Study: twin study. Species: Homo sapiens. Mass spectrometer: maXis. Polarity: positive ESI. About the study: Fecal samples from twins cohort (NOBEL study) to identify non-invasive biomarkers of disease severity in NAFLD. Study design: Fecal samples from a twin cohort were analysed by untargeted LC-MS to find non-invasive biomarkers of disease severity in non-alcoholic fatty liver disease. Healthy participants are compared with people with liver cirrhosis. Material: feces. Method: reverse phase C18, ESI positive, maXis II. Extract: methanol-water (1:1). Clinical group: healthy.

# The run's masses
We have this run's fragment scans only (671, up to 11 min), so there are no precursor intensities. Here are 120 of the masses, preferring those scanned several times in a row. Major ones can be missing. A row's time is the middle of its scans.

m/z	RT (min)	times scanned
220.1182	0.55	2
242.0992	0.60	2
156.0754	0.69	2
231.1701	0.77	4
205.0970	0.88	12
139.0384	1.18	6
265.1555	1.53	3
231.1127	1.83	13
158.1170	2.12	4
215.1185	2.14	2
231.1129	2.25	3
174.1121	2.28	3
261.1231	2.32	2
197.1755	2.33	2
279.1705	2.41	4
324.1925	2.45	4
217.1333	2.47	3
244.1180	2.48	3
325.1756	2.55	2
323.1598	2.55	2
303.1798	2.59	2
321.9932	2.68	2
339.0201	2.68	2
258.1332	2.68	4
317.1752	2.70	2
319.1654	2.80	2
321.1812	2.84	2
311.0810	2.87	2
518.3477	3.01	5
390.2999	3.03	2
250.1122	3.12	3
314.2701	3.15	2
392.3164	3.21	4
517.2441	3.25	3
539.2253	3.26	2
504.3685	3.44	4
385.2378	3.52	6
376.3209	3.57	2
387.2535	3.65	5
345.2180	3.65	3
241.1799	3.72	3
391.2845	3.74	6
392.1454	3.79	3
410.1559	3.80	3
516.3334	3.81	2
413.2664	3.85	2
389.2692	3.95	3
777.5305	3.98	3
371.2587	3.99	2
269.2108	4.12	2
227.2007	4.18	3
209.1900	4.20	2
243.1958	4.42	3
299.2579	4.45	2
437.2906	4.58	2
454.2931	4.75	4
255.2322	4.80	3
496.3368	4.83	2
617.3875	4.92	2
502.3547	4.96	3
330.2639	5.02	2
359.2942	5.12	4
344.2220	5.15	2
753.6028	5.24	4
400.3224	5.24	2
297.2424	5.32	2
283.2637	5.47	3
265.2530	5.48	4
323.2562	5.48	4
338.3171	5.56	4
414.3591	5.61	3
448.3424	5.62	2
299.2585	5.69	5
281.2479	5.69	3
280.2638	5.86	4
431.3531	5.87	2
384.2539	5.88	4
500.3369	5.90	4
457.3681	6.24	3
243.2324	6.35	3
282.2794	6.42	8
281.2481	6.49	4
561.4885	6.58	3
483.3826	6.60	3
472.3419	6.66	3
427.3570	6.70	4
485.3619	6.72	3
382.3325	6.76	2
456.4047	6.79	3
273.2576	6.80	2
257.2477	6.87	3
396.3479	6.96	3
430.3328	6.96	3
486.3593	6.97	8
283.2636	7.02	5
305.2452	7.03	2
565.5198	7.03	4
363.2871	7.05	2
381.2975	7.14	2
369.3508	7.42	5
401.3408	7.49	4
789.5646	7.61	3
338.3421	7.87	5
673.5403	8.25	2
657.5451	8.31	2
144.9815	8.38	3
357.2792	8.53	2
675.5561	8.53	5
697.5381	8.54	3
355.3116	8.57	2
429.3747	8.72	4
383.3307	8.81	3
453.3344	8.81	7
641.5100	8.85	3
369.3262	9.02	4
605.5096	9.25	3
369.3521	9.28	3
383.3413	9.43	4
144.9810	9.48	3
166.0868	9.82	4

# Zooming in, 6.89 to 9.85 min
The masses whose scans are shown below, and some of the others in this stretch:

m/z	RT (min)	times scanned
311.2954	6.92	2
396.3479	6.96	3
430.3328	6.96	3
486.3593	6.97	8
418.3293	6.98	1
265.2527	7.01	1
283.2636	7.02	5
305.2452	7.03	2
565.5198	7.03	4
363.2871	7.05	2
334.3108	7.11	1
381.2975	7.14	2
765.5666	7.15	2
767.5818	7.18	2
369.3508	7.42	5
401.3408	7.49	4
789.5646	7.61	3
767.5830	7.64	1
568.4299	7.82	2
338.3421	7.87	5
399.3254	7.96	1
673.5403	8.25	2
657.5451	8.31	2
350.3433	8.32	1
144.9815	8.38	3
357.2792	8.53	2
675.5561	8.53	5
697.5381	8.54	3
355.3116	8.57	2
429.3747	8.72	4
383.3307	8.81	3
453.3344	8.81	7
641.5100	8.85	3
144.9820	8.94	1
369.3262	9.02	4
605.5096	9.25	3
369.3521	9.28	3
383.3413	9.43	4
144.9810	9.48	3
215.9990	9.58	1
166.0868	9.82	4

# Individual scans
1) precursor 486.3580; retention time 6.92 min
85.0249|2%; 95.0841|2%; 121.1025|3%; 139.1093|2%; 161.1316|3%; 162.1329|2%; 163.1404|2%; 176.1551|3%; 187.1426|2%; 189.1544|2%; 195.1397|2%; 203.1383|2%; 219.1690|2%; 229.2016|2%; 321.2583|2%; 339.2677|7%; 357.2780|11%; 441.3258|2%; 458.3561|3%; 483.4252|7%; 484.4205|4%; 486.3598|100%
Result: Low-mass fragments fit 161.1316 C12H17+.

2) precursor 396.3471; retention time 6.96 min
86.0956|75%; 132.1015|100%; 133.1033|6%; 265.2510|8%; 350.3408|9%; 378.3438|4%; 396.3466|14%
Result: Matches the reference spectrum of FA 18:1 amide of leucine: C24H45NO3, ion [M+H]+. The chain is known only by its carbons and double bonds.
Annotated peaks: 396.3466 precursor; 350.3408 C23H44NO+ (loss of CH2O2); 265.2510 C18H33O+ (loss of C6H13NO2); 132.1015 C6H14NO2+; 86.0956 C5H12N+

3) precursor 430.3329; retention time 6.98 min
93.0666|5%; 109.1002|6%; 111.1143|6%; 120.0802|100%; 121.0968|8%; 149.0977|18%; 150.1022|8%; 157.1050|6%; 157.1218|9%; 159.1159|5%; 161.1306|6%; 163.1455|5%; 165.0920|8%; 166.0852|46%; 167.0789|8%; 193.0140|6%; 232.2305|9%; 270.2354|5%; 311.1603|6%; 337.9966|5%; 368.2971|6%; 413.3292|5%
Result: Composition C27H44NO3+; not identified further.
Annotated peaks: 166.0852 C9H12NO2+; 159.1159 C12H15+; 157.1218 C9H17O2+; 120.0802 C8H10N+; 109.1002 C8H13+

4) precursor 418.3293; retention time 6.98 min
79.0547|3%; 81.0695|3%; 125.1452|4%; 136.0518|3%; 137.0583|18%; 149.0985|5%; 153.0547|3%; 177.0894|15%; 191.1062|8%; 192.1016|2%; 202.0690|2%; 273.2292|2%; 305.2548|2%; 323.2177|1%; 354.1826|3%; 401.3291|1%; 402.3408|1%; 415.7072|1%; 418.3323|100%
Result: Elutes with scan 2, and the two masses fit one molecule, C24H45NO3, as [M+H]+ there and [M+Na]+ here. From this scan alone: Best ion formula, uncertain: C26H44NO3+. A better scan would help confirm this.

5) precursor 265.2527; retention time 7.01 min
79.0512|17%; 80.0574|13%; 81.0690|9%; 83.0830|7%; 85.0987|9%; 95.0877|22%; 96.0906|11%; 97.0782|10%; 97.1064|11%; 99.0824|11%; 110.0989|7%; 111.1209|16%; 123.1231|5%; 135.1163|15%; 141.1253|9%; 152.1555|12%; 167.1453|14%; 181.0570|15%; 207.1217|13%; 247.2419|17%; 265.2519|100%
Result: Best ion formula, uncertain: C18H33O+.

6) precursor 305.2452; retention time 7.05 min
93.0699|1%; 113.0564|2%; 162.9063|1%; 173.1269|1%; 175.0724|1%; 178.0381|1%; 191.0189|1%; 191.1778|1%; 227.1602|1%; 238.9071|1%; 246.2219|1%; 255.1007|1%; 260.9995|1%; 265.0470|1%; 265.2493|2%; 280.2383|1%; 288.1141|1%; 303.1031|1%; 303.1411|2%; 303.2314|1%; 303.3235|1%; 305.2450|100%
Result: Best ion formula, uncertain: C18H34NaO2+. A better scan would help confirm this.

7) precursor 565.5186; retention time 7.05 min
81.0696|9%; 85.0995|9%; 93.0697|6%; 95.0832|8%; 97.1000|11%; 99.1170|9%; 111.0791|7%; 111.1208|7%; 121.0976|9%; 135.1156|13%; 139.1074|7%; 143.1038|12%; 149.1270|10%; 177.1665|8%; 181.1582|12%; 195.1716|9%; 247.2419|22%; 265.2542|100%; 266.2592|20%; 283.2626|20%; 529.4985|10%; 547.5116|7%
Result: Composition C36H69O4+; not identified further. A better scan would help confirm this.

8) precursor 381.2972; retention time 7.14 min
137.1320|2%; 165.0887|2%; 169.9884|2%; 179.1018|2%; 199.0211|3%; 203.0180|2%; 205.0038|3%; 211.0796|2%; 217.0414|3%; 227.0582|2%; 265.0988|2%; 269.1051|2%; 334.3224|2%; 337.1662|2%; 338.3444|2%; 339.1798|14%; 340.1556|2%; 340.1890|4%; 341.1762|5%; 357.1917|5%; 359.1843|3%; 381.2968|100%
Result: Composition C21H42NaO4+; not identified further. This ion alone may not settle the call.

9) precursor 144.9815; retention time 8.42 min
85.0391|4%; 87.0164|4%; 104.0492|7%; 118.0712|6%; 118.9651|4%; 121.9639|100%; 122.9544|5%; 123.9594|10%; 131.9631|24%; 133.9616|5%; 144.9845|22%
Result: Reads as inorganic or metal-containing ion.

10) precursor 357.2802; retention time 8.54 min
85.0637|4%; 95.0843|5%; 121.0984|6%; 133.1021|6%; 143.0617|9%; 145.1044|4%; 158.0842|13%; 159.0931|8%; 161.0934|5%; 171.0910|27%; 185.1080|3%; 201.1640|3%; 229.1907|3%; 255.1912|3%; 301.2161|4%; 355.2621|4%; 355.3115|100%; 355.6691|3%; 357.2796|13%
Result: Best ion formula, uncertain: C24H37O2+. A better scan would help confirm this. Much of the strong signal is not assigned to this ion.

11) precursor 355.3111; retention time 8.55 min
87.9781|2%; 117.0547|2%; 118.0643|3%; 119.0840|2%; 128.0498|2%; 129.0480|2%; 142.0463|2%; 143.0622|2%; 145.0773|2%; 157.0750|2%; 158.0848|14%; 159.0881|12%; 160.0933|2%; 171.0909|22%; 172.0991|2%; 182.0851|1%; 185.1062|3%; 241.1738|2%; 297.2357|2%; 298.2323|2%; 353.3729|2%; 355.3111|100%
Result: Best ion formula, uncertain: C24H39N2+.
Possible structures (probability): 1-heptyl-4-(1-heptyl-4-pyridinylidene)pyridine, CCCCCCCN1C=CC(=C2C=CN(CCCCCCC)C=C2)C=C1 as [M+H]+ 0.15; 1-ethyl-3-phenyl-2-tridecylimidazol-1-ium, CCCCCCCCCCCCCc1n(-c2ccccc2)cc[n+]1CC as [M]+ 0.04; 2-dodecyl-1-phenyl-3-propylimidazol-3-ium, CCCCCCCCCCCCc1n(-c2ccccc2)cc[n+]1CCC as [M]+ 0.04; 1-methyl-3-phenyl-2-tetradecylimidazol-1-ium, CCCCCCCCCCCCCCc1n(-c2ccccc2)cc[n+]1C as [M]+ 0.03; not listed 0.74
Annotated peaks: 355.3111 precursor; 185.1062 C12H13N2+ (loss of C12H26); 171.0909 C11H11N2+ (loss of C13H28); 157.0750 C10H9N2+ (loss of C14H30); 128.0498 C9H6N+; 118.0643 C8H8N+

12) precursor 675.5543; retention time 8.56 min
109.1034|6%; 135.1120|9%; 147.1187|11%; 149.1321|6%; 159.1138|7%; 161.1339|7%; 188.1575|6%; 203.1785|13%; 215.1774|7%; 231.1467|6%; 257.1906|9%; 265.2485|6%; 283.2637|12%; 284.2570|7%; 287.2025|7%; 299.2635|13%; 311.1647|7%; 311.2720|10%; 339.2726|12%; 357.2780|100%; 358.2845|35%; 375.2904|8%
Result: Best ion formula, uncertain: C42H75O6+.
Annotated peaks: 358.2845 C24H38O2+•; 357.2780 C24H37O2+; 311.2720 C23H35+; 311.1647 C20H23O3+; 283.2637 C18H35O2+; 203.1785 C15H23+; 149.1321 C11H17+

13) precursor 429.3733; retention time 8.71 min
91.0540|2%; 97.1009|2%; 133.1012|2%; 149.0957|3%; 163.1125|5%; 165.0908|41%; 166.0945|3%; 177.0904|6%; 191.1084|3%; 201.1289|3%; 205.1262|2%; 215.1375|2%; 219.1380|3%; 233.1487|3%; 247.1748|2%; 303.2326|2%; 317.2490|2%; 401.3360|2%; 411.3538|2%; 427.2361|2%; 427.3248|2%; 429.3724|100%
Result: Composition C29H49O2+; not identified further.
Annotated peaks: 429.3724 precursor; 219.1380 C14H19O2+; 177.0904 C11H13O2+; 165.0908 C10H13O2+; 149.0957 C10H13O+; 133.1012 C10H13+; 97.1009 C7H13+

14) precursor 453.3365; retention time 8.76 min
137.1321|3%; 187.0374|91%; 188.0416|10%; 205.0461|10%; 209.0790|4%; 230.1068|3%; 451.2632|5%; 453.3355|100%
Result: Best ion formula, uncertain: C30H45O3+. A better scan would help confirm this.

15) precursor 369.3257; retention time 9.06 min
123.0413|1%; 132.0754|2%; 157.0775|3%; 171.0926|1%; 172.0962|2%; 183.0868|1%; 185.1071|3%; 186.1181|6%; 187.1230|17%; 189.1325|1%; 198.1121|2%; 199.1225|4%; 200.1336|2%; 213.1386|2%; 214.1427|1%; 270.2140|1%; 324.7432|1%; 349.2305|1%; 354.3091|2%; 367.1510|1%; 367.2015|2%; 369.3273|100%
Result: Best ion formula, uncertain: C25H41N2+.
Annotated peaks: 369.3273 precursor; 213.1386 C14H17N2+ (loss of C11H24); 199.1225 C13H15N2+ (loss of C12H26); 187.1230 C12H15N2+ (loss of C13H26); 185.1071 C12H13N2+ (loss of C13H28)

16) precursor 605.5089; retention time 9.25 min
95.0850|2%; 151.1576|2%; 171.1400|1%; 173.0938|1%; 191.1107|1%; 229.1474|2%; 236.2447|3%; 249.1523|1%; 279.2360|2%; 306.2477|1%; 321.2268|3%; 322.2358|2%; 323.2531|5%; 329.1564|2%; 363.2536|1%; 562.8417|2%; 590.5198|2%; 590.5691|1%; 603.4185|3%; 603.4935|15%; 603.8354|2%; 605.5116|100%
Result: Best ion formula, uncertain: C36H70NaO5+. This ion alone may not settle the call.

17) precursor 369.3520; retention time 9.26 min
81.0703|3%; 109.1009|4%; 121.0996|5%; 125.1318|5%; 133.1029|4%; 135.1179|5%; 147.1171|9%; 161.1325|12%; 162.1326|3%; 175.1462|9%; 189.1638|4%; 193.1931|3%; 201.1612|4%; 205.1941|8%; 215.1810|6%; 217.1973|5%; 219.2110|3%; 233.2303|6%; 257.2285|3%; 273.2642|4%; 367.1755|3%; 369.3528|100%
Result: Low-mass fragments fit 161.1325 C12H17+, 147.1171 C11H15+, 125.1318 C9H17+, 109.1009 C8H13+, 81.0703 C6H9+.

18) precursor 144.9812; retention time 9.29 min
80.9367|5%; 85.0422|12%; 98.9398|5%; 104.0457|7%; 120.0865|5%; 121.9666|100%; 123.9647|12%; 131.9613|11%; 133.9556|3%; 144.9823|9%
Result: Reads as inorganic or metal-containing ion.

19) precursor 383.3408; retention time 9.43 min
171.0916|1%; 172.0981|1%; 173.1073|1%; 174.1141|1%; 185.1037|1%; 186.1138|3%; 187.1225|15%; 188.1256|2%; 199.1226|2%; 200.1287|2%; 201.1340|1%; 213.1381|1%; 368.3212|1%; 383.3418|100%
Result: Best ion formula, uncertain: C26H43N2+.
Annotated peaks: 383.3418 precursor; 213.1381 C14H17N2+ (loss of C12H26); 199.1226 C13H15N2+ (loss of C13H28); 187.1225 C12H15N2+ (loss of C14H28); 186.1138 C12H14N2+•; 173.1073 C11H13N2+; 171.0916 C11H11N2+

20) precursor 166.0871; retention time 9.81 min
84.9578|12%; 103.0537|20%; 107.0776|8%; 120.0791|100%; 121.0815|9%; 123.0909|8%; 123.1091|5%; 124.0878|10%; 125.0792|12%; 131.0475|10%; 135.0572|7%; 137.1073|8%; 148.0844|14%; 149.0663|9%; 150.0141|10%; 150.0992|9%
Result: Composition C9H12NO2+; not identified further. A better scan would help confirm this.

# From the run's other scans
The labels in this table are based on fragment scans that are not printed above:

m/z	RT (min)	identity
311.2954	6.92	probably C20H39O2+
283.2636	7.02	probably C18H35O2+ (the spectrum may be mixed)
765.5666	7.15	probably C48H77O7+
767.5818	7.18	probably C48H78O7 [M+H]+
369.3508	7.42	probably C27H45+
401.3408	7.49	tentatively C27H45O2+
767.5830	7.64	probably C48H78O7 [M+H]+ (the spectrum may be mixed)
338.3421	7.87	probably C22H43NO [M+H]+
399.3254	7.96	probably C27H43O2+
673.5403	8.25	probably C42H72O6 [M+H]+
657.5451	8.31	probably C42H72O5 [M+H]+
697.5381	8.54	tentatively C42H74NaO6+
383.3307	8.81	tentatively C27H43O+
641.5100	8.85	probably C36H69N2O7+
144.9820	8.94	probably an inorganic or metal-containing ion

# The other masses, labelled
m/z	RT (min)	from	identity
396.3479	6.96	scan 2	putatively FA 18:1 amide of leucine, C24H45NO3 [M+H]+
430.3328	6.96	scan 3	C27H44NO3+
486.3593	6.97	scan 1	not assigned
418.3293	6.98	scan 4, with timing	tentatively C26H44NO3+, though it may just be [M+Na]+ of the molecule that gives 396.3479 (putatively FA 18:1 amide of leucine)
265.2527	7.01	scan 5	tentatively C18H33O+
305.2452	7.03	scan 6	tentatively C18H34NaO2+
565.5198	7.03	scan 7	probably C36H69O4+
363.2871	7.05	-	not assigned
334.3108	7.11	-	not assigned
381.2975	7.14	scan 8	probably C21H42NaO4+
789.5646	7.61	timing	probably [M+Na]+ of the molecule that gives 767.5830 (C48H78O7)
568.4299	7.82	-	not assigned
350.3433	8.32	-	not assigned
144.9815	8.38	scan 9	probably an inorganic or metal-containing ion
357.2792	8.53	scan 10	tentatively C24H37O2+ (the spectrum may be mixed)
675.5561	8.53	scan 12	tentatively C42H75O6+
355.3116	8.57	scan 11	tentatively C24H39N2+
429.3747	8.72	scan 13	C29H49O2+
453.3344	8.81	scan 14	tentatively C30H45O3+
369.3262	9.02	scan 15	tentatively C25H41N2+
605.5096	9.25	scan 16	tentatively C36H70NaO5+
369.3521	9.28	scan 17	not assigned
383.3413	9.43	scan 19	tentatively C26H43N2+
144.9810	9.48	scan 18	probably an inorganic or metal-containing ion
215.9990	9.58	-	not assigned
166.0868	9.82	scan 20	probably C9H12NO2+

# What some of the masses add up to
- At 7.64 min, 2 masses probably come from one molecule, C48H78O7: 767.5830 [M+H]+ and 789.5646 [M+Na]+.